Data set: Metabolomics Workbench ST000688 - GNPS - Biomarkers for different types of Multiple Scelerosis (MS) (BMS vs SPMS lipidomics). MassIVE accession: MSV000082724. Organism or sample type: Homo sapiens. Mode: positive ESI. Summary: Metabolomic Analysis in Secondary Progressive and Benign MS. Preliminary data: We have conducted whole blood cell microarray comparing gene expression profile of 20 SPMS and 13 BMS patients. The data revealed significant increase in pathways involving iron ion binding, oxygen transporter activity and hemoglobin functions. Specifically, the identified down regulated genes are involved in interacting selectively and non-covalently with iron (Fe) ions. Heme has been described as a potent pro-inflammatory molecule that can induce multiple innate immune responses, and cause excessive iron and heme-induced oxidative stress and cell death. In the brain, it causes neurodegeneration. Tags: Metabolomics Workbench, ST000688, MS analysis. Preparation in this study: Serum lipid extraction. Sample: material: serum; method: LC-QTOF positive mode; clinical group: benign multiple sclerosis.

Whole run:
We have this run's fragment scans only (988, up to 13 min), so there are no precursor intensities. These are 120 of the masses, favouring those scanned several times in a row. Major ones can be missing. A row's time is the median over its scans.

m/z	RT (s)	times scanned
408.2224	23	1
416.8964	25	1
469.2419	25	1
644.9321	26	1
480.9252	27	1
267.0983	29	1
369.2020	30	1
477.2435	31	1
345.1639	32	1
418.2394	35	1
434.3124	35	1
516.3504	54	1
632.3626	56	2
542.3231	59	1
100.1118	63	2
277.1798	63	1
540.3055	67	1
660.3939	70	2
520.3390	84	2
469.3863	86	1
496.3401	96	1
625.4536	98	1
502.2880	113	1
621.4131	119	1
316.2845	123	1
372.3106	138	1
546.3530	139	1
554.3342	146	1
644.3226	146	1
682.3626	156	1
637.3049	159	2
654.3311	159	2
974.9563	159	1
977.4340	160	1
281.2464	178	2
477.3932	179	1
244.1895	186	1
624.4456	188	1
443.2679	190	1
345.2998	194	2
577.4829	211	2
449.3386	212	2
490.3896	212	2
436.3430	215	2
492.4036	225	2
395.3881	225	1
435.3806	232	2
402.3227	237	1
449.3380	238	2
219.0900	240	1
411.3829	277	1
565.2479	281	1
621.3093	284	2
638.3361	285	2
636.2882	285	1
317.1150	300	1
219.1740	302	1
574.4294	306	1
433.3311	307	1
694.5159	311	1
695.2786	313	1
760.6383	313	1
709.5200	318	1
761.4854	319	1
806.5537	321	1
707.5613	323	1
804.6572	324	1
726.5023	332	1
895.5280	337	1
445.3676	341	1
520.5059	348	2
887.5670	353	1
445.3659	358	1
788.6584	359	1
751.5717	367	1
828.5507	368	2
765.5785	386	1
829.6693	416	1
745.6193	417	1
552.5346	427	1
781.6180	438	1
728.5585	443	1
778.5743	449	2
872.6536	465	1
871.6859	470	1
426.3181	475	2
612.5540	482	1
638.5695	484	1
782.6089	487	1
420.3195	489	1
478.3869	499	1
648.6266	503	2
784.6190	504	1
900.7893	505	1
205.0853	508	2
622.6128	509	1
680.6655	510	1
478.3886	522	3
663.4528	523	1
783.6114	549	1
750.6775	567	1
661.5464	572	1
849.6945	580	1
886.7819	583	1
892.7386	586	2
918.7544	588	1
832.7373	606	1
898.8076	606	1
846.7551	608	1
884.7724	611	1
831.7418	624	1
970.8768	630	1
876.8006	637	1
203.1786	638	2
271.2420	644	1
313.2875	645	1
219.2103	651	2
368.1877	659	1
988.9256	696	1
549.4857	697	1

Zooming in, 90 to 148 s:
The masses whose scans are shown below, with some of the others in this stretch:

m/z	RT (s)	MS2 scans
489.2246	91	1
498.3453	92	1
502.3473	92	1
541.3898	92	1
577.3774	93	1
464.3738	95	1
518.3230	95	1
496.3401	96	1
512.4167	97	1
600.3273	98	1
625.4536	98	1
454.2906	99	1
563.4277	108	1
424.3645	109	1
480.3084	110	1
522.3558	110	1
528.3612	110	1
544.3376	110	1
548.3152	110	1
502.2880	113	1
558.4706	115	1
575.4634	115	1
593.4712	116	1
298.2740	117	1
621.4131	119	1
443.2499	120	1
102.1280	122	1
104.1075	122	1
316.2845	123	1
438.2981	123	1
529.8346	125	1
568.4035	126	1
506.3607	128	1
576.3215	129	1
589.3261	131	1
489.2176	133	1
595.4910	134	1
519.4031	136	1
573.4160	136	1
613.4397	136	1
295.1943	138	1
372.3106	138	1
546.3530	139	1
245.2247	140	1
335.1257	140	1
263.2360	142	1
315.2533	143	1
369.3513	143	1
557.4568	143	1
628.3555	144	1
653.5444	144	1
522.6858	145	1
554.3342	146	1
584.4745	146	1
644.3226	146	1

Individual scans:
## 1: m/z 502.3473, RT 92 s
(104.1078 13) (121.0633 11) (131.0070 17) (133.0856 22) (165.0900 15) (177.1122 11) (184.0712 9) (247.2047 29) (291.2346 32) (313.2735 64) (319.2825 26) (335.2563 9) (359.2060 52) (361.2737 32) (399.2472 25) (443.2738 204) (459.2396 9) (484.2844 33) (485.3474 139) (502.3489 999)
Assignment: Losses from the precursor: C3H9N to 443.2738. Small ions: 104.1078 C5H14NO+. No confident formula. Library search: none.

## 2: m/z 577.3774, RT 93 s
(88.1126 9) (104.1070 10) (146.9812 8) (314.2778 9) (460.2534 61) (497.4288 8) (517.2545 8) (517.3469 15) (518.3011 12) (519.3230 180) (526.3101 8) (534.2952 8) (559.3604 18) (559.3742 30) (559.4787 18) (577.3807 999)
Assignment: Small ions: 104.1070 C5H14NO+, 88.1126 C5H14N+. No confident formula. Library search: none.

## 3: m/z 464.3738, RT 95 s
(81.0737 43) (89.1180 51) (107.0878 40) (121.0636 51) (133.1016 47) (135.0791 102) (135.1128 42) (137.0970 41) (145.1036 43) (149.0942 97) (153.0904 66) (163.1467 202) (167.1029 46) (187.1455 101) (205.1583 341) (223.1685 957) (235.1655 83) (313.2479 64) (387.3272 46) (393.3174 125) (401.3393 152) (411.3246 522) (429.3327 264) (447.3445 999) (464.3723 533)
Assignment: Ion C28H50NO4+, likely [M+NH4]+ of C28H46O4; structure open.
Peak assignments: 464.3723 = precursor | 447.3445 = C28H47O4+ | 411.3246 = C28H43O2+ | 401.3393 = C27H45O2+ | 387.3272 = C26H43O2+ | 223.1685 = C14H23O2+ | 205.1583 = C14H21O+ | 153.0904 = C9H13O2+ | 133.1016 = C10H13+ | 121.0636 = C8H9O+

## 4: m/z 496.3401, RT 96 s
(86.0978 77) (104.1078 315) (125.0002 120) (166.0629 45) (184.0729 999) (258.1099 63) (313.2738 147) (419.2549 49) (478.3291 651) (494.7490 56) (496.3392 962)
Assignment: Fragments are those of a lysophosphatidylcholine. Mass fits LPC 16:0, C24H50NO7P, as [M+H]+.
Peak assignments: 496.3392 = precursor | 478.3291 = C24H49NO6P+ | 419.2549 = C21H40O6P+ | 313.2738 = C19H37O3+ | 258.1099 = C8H21NO6P+ | 184.0729 = C5H15NO4P+ | 166.0629 = C5H13NO3P+ | 125.0002 = C2H6O4P+ | 104.1078 = C5H14NO+

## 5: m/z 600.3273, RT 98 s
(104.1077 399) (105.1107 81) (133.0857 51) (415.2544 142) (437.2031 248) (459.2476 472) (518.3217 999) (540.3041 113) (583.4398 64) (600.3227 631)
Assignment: Losses from the precursor: C2H4O2 to 540.3041. Small ions: 104.1077 C5H14NO+. Commonly read as 104.1077 (choline), though other structures fit. No confident formula. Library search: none.

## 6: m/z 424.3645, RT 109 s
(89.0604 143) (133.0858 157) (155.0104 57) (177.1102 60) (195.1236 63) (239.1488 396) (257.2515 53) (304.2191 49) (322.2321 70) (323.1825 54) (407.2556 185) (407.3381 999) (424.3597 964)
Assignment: Likely Laureth-5, CCCCCCCCCCCCOCCOCCOCCOCCOCCO or a close isomer (C22H46O6, [M+NH4]+). Class: Organooxygen compounds.
Peak assignments: 424.3597 = precursor | 407.3381 = C22H47O6+ | 239.1488 = C10H23O6+ | 195.1236 = C8H19O5+

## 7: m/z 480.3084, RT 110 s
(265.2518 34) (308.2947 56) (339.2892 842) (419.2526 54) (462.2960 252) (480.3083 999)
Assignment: Fragments are those of a lysophosphatidylethanolamine. Mass fits LPE 18:1, C23H46NO7P, as [M+H]+.
Peak assignments: 480.3083 = precursor | 462.2960 = C23H45NO6P+ | 419.2526 = C21H40O6P+ | 339.2892 = C21H39O3+ | 308.2947 = C20H38NO+ | 265.2518 = C18H33O+

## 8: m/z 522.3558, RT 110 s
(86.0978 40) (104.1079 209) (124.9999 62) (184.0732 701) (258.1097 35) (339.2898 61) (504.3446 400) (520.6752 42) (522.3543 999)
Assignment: [M+H]+ of LPC 18:1, C26H52NO7P (rule-based lipid annotation). Double-bond position and branching are not determined.
Peak assignments: 522.3543 = precursor | 504.3446 = C26H51NO6P+ | 339.2898 = C21H39O3+ | 258.1097 = C8H21NO6P+ | 184.0732 = C5H15NO4P+ | 124.9999 = C2H6O4P+

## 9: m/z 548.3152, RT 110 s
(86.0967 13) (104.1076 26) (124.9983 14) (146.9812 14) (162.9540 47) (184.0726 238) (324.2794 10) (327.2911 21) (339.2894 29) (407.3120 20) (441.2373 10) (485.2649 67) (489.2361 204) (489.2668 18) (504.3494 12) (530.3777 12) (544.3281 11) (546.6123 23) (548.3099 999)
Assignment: Small ions: 104.1076 C5H14NO+, 86.0967 C5H12N+. No confident formula. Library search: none.

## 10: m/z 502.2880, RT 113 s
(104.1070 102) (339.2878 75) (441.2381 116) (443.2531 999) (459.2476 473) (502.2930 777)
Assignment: Comes out with scan 7, and together they fit one molecule, C23H46NO7P, as [M+H]+ there and [M+Na]+ here. Likely the lipid LPE 18:1 (C23H46NO7P, [M+Na]+).
Peak assignments: 502.2930 = precursor | 459.2476 = C21H41NaO7P+ | 441.2381 = C21H39NaO6P+ | 104.1070 = C5H14NO+

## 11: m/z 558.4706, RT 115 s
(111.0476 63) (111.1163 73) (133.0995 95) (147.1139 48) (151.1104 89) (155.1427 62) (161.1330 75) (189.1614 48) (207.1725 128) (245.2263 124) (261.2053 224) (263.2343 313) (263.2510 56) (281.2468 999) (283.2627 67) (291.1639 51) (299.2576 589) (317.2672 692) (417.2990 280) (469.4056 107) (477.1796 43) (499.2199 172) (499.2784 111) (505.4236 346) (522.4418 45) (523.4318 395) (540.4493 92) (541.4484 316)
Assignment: Losses from the precursor: H2O + NH3 to 523.4318. Tentative formulas, best first: C32H64NO6+, score 0.60. If right, neutral C32H60O6, [M+NH4]+. Assuming C32H64NO6+: fragments: 541.4484 C32H61O6+, 523.4318 C32H59O5+, 505.4236 C32H57O4+, 469.4056 C32H53O2+, 317.2672 C18H37O4+, 299.2576 C18H35O3+, 283.2627 C18H35O2+, 281.2468 C18H33O2+, 261.2053 C14H29O4+, 245.2263 C18H29+, 161.1330 C12H17+, 155.1427 C10H19O+, 111.1163 C8H15+. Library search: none.

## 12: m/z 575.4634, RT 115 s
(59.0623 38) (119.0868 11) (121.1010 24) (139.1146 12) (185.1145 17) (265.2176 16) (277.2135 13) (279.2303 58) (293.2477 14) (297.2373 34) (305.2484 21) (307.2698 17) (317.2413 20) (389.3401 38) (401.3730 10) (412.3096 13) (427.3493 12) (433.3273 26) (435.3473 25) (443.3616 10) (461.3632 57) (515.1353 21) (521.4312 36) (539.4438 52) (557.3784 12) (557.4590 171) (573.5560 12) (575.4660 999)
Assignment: Tentative composition C36H63O5+. A better scan would help confirm this.

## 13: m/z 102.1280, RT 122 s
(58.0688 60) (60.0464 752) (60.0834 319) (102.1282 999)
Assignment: Tentative composition C6H16N+.

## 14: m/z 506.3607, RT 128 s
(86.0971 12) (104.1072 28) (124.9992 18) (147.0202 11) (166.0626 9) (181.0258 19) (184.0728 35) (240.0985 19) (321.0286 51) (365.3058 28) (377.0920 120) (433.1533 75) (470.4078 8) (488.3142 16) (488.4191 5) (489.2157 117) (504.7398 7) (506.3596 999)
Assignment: Tentative composition C26H53NO6P+.

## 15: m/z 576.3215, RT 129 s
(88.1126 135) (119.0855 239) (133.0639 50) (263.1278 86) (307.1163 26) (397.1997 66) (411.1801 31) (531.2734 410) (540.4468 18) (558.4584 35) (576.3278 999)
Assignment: Small ions: 119.0855 C9H11+, 88.1126 C5H14N+. No confident formula. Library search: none.

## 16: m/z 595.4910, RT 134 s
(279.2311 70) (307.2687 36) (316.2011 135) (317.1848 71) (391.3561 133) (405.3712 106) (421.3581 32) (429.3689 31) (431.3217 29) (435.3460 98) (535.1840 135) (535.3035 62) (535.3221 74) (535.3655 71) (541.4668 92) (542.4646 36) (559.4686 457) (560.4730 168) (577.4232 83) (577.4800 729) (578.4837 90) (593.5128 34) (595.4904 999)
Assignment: Ion C36H67O6+, likely [M+H]+ of C36H66O6; structure open. A better scan would help confirm this.
Peak assignments: 595.4904 = precursor | 577.4800 = C36H65O5+ | 559.4686 = C36H63O4+ | 435.3460 = C27H47O4+ | 405.3712 = C27H49O2+ | 391.3561 = C26H47O2+ | 316.2011 = C20H28O3+• | 279.2311 = C18H31O2+

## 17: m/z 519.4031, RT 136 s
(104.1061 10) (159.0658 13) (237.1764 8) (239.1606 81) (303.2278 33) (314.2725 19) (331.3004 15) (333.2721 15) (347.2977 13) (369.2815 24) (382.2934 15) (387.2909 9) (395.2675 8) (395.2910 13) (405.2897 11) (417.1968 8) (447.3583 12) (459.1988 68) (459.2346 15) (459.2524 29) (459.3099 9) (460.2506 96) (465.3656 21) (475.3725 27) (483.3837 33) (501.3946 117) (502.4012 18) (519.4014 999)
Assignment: Losses from the precursor: 2 H2O to 483.3837. Small ions: 104.1061 C5H14NO+. No confident formula. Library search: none.

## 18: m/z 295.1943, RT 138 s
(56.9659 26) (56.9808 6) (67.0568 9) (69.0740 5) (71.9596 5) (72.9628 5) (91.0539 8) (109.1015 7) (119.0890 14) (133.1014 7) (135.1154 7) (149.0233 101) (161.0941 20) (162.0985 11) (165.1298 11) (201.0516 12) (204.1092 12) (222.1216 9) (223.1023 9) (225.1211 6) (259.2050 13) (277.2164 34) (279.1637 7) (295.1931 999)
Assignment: Small ions: 133.1014 C10H13+, 109.1015 C8H13+, 91.0539 C7H7+. No confident formula. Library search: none.

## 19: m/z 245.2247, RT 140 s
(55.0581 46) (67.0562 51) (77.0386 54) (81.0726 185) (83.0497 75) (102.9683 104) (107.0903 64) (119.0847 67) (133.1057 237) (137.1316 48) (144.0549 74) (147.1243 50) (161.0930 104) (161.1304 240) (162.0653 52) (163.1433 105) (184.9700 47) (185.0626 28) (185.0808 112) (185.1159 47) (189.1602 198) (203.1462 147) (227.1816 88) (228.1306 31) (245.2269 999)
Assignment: Tentative composition C18H29+. Another ion of the same compound would help confirm this.

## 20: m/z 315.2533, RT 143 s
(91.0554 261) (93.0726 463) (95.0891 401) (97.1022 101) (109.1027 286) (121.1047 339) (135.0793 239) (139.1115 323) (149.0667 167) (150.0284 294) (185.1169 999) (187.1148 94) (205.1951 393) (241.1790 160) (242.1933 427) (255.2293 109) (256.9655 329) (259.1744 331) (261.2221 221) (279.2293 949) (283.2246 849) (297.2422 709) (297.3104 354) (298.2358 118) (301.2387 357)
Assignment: Losses from the precursor: H2O to 297.2422, 3 H2O to 261.2221. No confident formula. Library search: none.

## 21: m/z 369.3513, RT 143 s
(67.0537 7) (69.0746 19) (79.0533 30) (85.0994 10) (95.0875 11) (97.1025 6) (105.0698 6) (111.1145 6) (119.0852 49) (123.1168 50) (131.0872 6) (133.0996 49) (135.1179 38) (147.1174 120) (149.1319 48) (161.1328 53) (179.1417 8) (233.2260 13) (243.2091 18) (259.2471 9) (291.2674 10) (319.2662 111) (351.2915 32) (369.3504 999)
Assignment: The ion is C27H45+.
Peak assignments: 369.3504 = precursor | 243.2091 = C18H27+ | 233.2260 = C17H29+ | 161.1328 = C12H17+ | 149.1319 = C11H17+ | 147.1174 = C11H15+ | 123.1168 = C9H15+ | 119.0852 = C9H11+ | 105.0698 = C8H9+ | 79.0533 = C6H7+ | 67.0537 = C5H7+

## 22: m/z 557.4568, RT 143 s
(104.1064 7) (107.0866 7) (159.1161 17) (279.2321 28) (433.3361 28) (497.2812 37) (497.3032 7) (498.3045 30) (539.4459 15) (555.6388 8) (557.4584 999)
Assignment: Tentative composition C36H61O4+.

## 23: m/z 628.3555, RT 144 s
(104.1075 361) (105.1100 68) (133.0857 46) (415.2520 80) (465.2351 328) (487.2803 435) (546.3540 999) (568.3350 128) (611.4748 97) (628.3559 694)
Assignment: Losses from the precursor: C2H4O2 to 568.3350. Small ions: 104.1075 C5H14NO+. Commonly read as 104.1075 (choline), though other structures fit. No confident formula. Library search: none.

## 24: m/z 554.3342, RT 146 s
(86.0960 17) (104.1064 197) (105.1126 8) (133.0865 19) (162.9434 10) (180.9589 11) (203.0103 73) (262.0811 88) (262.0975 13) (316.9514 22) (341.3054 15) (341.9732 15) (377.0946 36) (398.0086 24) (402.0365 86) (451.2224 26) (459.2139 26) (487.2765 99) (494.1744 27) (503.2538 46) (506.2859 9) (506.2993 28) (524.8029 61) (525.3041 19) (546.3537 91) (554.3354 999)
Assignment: Small ions: 133.0865 C6H13O3+, 104.1064 C5H14NO+, 86.0960 C5H12N+. Commonly read as 104.1064 (choline), though other structures fit. No confident formula. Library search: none.

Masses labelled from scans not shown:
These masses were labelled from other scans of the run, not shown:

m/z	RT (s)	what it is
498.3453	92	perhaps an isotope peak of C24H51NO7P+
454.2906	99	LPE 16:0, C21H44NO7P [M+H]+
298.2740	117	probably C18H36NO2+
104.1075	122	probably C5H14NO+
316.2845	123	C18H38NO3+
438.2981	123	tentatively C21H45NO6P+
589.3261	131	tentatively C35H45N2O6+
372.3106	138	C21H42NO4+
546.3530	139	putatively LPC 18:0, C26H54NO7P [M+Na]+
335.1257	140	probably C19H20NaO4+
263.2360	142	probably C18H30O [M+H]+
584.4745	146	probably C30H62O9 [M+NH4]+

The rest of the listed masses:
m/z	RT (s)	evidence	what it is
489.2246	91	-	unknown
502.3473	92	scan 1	unknown
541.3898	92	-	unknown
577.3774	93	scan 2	unknown
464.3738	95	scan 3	probably C28H46O4 [M+NH4]+
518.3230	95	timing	probably [M+Na]+ of the molecule that gives 496.3401 (LPC 16:0)
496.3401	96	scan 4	LPC 16:0, C24H50NO7P [M+H]+
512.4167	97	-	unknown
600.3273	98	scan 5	unknown
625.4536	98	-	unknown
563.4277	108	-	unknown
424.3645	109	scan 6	likely Laureth-5 or an isomer, C22H46O6 [M+NH4]+, usually a lab contaminant
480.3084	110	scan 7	LPE 18:1, C23H46NO7P [M+H]+
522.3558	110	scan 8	LPC 18:1, C26H52NO7P [M+H]+
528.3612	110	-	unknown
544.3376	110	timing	probably [M+Na]+ of the molecule that gives 522.3558 (LPC 18:1)
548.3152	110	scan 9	unknown
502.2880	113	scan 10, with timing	probably [M+Na]+ of the molecule that gives 480.3084 (LPE 18:1)
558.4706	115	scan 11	unknown
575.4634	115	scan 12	tentatively C36H63O5+
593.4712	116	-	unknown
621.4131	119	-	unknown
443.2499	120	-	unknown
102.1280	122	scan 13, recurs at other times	tentatively C6H16N+ (perhaps background, or a peak's tail)
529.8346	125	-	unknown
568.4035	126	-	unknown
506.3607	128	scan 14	tentatively C26H53NO6P+
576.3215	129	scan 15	unknown
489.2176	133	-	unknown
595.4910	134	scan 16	probably C36H66O6 [M+H]+
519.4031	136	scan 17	unknown
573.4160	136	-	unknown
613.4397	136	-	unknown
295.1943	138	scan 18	unknown
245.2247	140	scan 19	tentatively C18H29+
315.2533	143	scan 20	unknown
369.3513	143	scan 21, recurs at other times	C27H45+ (perhaps background, or a peak's tail)
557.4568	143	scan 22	tentatively C36H61O4+
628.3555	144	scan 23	unknown
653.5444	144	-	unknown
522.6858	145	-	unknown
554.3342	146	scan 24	unknown
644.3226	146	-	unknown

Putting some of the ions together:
- At 96 s, 2 masses probably come from one molecule, LPC 16:0 (C24H50NO7P): 496.3401 [M+H]+ and 518.3230 [M+Na]+.
- At 110 s, 2 masses probably come from one molecule, LPE 18:1 (C23H46NO7P): 480.3084 [M+H]+ and 502.2880 [M+Na]+.
- At 110 s, 2 masses probably come from one molecule, LPC 18:1 (C26H52NO7P): 522.3558 [M+H]+ and 544.3376 [M+Na]+.